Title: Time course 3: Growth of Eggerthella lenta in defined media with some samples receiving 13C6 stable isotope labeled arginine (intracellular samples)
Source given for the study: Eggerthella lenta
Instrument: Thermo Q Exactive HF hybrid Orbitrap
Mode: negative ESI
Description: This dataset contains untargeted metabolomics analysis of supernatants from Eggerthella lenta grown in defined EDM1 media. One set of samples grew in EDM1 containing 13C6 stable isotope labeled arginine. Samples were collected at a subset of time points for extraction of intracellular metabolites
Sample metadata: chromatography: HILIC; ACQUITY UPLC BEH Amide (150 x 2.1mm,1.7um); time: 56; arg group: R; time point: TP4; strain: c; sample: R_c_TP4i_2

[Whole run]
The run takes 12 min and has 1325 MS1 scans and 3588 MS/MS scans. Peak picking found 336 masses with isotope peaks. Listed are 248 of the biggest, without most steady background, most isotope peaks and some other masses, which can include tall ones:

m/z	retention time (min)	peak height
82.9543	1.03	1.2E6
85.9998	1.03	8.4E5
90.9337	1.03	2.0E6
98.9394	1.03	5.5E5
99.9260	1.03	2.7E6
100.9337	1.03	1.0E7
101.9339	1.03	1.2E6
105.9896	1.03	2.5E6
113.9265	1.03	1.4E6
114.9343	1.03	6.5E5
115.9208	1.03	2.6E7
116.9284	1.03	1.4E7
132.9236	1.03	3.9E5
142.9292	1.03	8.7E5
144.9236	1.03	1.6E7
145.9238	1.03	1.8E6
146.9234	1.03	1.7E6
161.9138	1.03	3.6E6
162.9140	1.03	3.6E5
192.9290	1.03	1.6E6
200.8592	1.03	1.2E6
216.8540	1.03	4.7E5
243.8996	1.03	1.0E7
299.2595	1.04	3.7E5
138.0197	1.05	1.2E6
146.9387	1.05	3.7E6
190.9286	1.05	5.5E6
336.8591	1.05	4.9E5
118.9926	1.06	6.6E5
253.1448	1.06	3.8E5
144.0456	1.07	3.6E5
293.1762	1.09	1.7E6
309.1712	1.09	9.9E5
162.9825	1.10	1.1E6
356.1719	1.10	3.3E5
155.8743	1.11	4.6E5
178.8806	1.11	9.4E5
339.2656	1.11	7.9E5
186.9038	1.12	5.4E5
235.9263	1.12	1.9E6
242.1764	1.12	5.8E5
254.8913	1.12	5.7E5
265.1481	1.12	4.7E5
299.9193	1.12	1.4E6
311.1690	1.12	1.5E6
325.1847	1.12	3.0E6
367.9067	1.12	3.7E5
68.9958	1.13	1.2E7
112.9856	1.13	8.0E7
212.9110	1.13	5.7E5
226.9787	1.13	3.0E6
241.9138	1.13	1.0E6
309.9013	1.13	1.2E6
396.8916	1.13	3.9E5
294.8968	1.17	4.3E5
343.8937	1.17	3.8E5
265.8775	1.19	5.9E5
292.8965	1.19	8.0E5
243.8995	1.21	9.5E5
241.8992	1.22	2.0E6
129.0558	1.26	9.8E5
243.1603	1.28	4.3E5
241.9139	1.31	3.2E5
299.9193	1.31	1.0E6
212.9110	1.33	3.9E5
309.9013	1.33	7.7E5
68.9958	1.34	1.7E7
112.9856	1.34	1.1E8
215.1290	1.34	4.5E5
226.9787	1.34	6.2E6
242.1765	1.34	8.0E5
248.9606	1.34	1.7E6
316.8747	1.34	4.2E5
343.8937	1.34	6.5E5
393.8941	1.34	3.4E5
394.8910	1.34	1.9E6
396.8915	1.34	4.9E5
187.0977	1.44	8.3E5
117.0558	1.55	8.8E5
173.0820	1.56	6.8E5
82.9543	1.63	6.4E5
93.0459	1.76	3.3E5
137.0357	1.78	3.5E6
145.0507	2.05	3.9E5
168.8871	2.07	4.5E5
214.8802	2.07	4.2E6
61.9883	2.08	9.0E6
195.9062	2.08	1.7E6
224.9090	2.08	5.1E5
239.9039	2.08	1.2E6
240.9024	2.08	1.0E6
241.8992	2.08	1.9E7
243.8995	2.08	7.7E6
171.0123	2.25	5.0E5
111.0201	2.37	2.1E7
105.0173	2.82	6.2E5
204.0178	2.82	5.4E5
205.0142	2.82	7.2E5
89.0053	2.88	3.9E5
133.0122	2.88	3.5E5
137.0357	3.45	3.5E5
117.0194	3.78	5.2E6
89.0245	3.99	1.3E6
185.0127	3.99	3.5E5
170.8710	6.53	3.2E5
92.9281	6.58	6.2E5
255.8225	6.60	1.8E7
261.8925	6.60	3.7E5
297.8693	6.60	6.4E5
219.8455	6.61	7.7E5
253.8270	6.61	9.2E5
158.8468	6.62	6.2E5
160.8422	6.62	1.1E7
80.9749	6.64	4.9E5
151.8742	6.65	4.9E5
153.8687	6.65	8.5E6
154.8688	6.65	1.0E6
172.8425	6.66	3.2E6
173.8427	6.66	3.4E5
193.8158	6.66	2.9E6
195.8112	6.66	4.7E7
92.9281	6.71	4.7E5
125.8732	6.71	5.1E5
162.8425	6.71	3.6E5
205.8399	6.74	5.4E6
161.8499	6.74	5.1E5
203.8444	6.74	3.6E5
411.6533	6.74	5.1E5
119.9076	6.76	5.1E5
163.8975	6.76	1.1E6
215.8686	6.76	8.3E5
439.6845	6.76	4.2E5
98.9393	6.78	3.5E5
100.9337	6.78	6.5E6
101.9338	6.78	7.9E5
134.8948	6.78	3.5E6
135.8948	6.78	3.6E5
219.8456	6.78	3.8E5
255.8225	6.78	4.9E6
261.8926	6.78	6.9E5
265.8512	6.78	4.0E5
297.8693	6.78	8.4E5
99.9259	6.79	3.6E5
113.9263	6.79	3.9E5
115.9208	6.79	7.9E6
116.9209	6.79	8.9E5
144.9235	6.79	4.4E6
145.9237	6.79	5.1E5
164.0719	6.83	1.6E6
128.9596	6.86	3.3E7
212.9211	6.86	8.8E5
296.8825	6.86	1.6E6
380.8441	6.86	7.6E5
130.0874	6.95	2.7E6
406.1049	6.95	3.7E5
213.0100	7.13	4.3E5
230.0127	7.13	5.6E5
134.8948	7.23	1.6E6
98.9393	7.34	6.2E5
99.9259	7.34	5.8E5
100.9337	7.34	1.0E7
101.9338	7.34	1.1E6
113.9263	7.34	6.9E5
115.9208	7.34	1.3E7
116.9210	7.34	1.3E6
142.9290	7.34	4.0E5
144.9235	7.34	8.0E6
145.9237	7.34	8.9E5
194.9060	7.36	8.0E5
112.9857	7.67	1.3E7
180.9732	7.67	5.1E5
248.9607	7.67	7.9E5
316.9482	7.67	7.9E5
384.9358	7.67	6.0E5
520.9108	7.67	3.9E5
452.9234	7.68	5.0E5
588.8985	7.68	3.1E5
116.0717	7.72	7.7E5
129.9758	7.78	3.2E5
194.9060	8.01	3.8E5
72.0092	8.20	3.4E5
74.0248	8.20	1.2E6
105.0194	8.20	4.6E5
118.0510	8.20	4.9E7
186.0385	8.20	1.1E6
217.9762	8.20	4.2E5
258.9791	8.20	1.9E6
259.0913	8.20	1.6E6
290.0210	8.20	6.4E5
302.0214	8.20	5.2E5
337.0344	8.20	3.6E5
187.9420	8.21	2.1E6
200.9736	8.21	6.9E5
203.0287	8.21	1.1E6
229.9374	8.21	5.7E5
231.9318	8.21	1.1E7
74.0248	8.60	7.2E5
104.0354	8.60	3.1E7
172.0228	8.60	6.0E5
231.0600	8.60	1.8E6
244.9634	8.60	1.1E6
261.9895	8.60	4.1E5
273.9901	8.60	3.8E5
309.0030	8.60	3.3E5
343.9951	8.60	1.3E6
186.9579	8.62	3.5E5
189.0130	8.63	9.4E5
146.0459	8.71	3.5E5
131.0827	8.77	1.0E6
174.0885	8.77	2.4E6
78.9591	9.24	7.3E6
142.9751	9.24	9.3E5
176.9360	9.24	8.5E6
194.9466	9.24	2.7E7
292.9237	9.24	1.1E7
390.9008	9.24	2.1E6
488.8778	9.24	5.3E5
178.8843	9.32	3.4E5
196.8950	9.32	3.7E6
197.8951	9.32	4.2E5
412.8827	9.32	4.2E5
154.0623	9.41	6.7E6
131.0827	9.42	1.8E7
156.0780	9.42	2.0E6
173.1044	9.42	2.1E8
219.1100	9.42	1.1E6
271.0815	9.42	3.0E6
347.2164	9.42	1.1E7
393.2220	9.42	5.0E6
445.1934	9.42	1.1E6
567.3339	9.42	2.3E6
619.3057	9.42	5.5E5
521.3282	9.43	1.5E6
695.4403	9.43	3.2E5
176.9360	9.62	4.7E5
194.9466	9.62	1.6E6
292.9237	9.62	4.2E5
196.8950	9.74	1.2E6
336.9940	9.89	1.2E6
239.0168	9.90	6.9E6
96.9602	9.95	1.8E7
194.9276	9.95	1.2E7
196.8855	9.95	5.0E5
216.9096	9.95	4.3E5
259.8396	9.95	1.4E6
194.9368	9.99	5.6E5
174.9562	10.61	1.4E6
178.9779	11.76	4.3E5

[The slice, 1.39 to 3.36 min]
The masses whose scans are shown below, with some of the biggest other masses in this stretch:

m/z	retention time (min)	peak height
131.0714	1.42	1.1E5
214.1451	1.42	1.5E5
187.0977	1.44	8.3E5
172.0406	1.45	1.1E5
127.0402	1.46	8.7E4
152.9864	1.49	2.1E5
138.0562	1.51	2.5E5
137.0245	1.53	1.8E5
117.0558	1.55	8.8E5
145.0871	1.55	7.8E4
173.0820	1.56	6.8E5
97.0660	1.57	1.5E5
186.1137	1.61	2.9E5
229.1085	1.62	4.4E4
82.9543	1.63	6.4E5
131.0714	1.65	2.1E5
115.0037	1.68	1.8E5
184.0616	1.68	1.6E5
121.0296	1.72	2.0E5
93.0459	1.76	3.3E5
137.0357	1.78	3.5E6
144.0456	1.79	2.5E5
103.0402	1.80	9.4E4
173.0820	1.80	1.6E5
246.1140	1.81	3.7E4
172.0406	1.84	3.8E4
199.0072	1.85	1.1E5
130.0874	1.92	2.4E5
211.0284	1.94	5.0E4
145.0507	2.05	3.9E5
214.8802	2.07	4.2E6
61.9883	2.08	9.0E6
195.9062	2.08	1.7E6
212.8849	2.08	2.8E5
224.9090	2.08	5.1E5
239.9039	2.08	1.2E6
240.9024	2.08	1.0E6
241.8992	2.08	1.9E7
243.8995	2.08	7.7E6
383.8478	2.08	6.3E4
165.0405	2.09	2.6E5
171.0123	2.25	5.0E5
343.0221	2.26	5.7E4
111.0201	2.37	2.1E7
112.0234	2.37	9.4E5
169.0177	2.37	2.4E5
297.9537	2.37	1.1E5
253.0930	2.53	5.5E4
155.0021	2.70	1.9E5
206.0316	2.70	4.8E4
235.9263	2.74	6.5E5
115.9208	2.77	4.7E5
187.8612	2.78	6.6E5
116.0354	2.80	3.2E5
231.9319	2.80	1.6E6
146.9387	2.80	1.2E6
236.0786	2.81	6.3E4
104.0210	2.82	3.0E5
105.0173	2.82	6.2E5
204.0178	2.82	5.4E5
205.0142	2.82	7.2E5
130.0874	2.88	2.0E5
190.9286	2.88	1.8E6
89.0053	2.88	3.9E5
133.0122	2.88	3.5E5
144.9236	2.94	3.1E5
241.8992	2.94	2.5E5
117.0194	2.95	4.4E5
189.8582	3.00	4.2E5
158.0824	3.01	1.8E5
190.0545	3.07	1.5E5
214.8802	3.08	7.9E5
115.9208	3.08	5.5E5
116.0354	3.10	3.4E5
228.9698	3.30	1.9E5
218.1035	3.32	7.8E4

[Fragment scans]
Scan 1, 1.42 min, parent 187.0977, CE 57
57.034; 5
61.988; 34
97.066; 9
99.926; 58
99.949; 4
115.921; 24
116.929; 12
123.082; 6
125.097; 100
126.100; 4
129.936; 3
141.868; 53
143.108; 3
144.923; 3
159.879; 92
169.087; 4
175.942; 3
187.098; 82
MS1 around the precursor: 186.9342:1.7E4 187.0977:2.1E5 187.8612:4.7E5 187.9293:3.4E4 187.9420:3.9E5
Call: Ion formula probably C9H15O4-. Much of the strong signal is not assigned to this ion.

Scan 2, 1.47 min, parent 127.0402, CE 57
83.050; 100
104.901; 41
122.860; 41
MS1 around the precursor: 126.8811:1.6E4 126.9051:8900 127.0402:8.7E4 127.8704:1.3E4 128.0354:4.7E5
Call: The ion is C6H7O3-.

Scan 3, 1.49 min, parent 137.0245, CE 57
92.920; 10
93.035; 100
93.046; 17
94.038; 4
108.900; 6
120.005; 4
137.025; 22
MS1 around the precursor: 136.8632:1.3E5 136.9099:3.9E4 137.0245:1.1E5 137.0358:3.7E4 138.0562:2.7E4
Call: The ion is C7H5O3-. This scan alone may not settle the call. The spectrum may be mixed.

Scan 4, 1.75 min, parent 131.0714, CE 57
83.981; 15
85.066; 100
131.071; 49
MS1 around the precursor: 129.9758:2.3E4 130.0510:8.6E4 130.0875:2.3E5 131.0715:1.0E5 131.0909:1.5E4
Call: The ion is C6H11O3-.

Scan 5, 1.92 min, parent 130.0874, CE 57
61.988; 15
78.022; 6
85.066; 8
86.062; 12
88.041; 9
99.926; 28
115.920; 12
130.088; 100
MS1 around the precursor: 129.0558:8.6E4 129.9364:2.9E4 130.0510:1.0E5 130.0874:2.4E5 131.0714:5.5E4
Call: The ion is C6H12NO2-.

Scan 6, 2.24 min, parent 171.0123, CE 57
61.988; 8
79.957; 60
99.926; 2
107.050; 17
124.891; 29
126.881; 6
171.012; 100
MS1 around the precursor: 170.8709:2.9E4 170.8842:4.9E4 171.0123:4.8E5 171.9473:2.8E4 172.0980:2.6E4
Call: The ion is C7H7O3S-. Likely class: Benzene and substituted derivatives.

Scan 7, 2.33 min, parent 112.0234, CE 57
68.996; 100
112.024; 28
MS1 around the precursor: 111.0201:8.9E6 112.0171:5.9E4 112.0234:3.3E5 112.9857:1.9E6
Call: The ion is C4H3N2O2-. The selected precursor is its M+1 isotope peak.

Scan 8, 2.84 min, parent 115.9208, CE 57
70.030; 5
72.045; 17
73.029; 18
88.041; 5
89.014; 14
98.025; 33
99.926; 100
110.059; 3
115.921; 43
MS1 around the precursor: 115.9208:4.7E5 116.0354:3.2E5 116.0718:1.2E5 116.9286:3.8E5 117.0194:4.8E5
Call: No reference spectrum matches. Formula: undetermined. The spectrum may be mixed.

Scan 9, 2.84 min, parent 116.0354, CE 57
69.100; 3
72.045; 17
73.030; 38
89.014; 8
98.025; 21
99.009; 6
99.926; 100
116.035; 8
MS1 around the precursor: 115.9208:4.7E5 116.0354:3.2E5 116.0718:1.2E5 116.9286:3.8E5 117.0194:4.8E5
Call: The ion is C4H6NO3-. The spectrum may be mixed.

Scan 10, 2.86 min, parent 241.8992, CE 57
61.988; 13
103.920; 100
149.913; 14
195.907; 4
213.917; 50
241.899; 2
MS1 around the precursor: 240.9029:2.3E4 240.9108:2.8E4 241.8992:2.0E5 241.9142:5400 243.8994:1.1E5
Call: Reads as inorganic or metal-containing ion.

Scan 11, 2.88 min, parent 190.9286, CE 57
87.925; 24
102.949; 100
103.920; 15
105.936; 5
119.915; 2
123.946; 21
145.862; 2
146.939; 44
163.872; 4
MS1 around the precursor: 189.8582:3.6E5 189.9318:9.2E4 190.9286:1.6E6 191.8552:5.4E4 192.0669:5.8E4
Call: Reads as inorganic or metal-containing ion.

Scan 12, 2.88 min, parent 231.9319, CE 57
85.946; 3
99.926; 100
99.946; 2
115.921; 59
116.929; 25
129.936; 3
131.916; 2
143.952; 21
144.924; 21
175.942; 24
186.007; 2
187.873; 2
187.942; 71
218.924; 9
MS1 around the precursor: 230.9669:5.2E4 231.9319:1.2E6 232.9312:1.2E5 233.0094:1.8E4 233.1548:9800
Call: Reads as inorganic or metal-containing ion.

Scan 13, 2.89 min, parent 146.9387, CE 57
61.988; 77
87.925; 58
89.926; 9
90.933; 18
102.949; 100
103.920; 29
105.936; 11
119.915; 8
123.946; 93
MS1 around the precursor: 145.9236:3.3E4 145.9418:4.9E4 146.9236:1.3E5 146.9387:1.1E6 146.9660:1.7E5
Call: Reads as inorganic or metal-containing ion.

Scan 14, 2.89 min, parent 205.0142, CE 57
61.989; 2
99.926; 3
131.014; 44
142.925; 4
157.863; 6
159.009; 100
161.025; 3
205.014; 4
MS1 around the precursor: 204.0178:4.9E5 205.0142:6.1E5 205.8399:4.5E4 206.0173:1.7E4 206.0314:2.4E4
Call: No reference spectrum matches. Formula: undetermined. Mass differences fit CH2O2 to 159.009, C2H2O3 to 131.014.

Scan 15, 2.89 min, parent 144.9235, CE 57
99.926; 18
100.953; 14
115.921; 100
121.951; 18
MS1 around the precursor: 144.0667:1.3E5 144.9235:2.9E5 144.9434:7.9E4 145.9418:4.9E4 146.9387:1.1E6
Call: Reads as inorganic or metal-containing ion.

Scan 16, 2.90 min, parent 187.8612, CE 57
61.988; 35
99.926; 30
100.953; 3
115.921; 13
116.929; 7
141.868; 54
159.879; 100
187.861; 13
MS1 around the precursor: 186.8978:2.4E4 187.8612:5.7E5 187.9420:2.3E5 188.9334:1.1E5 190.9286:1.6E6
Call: Reads as inorganic or metal-containing ion.

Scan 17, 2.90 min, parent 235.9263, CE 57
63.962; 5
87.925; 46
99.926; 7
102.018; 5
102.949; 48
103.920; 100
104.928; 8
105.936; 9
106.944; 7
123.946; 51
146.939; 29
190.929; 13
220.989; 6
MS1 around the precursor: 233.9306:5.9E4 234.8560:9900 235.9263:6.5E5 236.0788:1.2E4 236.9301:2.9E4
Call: Reads as inorganic or metal-containing ion.

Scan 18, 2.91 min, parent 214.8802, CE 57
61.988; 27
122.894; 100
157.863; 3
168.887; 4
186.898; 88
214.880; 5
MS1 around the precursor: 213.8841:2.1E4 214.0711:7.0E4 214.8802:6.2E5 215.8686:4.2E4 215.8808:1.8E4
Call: Reads as inorganic or metal-containing ion.

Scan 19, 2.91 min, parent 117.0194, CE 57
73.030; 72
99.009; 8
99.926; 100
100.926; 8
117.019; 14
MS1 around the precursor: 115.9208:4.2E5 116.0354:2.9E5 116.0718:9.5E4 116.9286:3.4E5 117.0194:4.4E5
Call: Likely Succinic acid, O=C(O)CCC(=O)O (C4H6O4, [M-H]-).

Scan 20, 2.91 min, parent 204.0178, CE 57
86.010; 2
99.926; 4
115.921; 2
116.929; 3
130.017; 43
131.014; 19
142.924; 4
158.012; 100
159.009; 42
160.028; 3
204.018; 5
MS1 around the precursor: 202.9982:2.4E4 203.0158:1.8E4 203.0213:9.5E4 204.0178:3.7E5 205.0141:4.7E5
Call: Reads as metal adduct ion.

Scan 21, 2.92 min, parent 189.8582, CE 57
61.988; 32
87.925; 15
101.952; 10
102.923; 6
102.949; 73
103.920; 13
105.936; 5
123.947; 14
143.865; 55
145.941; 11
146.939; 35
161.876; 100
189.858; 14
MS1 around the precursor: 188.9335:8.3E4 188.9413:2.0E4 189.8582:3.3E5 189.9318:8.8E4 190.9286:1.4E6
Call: Reads as inorganic or metal-containing ion.

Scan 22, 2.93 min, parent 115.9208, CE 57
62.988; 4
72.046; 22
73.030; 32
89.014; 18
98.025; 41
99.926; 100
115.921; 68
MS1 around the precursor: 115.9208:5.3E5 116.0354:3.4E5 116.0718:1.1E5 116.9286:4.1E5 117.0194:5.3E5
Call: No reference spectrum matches. Formula: undetermined.

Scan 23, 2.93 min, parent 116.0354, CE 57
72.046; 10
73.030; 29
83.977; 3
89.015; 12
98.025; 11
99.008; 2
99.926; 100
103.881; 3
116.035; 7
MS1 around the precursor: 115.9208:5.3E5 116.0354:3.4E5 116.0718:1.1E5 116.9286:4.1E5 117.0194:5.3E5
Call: Ion formula probably C4H6NO3-. The call may need more than this one scan. Much of the strong signal is not assigned to this ion. The spectrum may be mixed.

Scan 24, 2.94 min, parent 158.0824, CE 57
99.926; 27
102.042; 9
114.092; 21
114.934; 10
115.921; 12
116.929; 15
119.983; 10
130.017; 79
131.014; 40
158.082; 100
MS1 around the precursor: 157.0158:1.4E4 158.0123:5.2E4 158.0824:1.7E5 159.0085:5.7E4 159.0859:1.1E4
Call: Reads as inorganic or metal-containing ion. This scan alone may not settle the call.

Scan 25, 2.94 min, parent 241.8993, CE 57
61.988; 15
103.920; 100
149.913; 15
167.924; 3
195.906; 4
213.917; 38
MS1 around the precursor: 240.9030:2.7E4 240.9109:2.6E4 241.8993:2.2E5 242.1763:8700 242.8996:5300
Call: Reads as inorganic or metal-containing ion.

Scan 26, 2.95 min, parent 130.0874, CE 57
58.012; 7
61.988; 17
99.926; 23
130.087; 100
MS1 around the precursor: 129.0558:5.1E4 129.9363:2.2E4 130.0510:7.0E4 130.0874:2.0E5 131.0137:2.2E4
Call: Ion formula probably C6H12NO2-. This scan alone may not settle the call.

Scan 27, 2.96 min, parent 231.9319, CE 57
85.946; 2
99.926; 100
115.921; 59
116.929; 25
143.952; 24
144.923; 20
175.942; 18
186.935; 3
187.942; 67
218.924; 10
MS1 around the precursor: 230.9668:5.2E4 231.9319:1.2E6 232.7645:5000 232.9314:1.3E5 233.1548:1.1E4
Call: Reads as inorganic or metal-containing ion.

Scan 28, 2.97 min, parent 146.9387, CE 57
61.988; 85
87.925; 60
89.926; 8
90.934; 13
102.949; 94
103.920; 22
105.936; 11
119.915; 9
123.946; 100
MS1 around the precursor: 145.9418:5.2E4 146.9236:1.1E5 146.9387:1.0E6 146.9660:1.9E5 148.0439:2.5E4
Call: Reads as inorganic or metal-containing ion.

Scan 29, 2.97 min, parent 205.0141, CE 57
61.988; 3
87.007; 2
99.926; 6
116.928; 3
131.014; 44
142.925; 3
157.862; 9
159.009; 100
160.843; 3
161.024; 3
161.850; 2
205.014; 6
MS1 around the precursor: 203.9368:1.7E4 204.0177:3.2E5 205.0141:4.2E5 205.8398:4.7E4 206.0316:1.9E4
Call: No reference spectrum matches. Formula: undetermined. Mass differences fit CH2O2 to 159.009, C2H2O3 to 131.014.

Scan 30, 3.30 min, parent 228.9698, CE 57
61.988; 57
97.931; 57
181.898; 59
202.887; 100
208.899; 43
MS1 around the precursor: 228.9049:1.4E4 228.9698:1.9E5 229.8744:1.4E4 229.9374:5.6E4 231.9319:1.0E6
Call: Reads as inorganic or metal-containing ion.

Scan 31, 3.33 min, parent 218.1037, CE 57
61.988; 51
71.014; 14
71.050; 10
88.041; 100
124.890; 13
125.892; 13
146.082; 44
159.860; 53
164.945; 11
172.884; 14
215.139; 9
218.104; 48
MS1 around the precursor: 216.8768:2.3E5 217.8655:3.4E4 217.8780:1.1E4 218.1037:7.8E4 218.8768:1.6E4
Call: The ion is C9H16NO5-.

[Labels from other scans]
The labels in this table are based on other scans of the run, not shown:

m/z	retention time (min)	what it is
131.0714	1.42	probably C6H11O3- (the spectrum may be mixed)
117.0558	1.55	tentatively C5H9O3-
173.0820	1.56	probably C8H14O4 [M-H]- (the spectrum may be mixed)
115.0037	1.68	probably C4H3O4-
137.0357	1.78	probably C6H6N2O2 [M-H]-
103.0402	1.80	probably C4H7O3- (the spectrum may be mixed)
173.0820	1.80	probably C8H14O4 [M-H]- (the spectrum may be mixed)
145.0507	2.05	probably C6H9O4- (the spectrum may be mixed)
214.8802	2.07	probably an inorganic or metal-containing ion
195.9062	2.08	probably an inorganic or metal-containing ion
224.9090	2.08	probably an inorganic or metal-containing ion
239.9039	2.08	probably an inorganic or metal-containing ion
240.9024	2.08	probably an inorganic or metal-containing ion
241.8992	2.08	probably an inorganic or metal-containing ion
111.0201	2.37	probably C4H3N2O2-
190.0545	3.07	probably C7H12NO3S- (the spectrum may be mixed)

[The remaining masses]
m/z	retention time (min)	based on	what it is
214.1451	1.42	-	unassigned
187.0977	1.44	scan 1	tentatively C9H15O4- (the spectrum may be mixed)
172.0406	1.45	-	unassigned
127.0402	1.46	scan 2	C6H7O3-
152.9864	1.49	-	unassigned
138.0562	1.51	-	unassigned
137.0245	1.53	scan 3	probably C7H5O3- (the spectrum may be mixed)
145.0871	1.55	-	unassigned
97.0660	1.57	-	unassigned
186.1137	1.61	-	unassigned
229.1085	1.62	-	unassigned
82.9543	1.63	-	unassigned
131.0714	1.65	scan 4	C6H11O3-
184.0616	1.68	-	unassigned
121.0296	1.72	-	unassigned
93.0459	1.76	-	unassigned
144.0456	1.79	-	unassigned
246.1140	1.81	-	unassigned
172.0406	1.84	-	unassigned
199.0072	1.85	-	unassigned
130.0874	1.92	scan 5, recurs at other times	probably C6H12NO2- (perhaps background, or a peak's tail)
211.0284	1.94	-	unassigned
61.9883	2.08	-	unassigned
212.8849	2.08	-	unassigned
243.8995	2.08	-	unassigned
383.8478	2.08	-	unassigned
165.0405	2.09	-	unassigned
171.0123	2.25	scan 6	C7H7O3S-
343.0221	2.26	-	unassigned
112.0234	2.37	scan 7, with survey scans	probably an isotope peak of 111.0201
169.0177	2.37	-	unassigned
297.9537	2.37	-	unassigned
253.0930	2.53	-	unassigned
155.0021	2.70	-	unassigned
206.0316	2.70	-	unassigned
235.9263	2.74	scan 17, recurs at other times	probably an inorganic or metal-containing ion (perhaps background, or a peak's tail)
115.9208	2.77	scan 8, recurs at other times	unassigned (perhaps background, or a peak's tail)
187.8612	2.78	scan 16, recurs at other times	probably an inorganic or metal-containing ion (perhaps background, or a peak's tail)
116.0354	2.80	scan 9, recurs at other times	probably C4H6NO3- (the spectrum may be mixed) (perhaps background, or a peak's tail)
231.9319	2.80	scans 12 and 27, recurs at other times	probably an inorganic or metal-containing ion (perhaps background, or a peak's tail)
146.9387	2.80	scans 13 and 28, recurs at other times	probably an inorganic or metal-containing ion (perhaps background, or a peak's tail)
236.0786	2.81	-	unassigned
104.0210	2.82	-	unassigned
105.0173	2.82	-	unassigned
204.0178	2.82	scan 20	probably a metal adduct ion
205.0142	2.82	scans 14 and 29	unassigned
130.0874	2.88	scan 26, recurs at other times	tentatively C6H12NO2- (perhaps background, or a peak's tail)
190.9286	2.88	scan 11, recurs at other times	probably an inorganic or metal-containing ion (perhaps background, or a peak's tail)
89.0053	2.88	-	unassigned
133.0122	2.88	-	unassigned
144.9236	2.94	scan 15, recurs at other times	probably an inorganic or metal-containing ion (perhaps background, or a peak's tail)
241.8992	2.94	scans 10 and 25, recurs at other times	probably an inorganic or metal-containing ion (perhaps background, or a peak's tail)
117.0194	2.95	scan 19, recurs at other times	likely Succinic acid, C4H6O4 [M-H]- (perhaps background, or a peak's tail)
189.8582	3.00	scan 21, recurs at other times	probably an inorganic or metal-containing ion (perhaps background, or a peak's tail)
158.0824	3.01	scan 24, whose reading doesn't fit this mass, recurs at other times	unassigned (perhaps background, or a peak's tail)
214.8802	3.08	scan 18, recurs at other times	probably an inorganic or metal-containing ion (perhaps background, or a peak's tail)
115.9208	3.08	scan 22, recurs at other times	unassigned (perhaps background, or a peak's tail)
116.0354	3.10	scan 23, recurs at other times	tentatively C4H6NO3- (the spectrum may be mixed) (perhaps background, or a peak's tail)
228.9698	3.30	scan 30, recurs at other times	probably an inorganic or metal-containing ion (perhaps background, or a peak's tail)
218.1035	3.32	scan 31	C9H16NO5-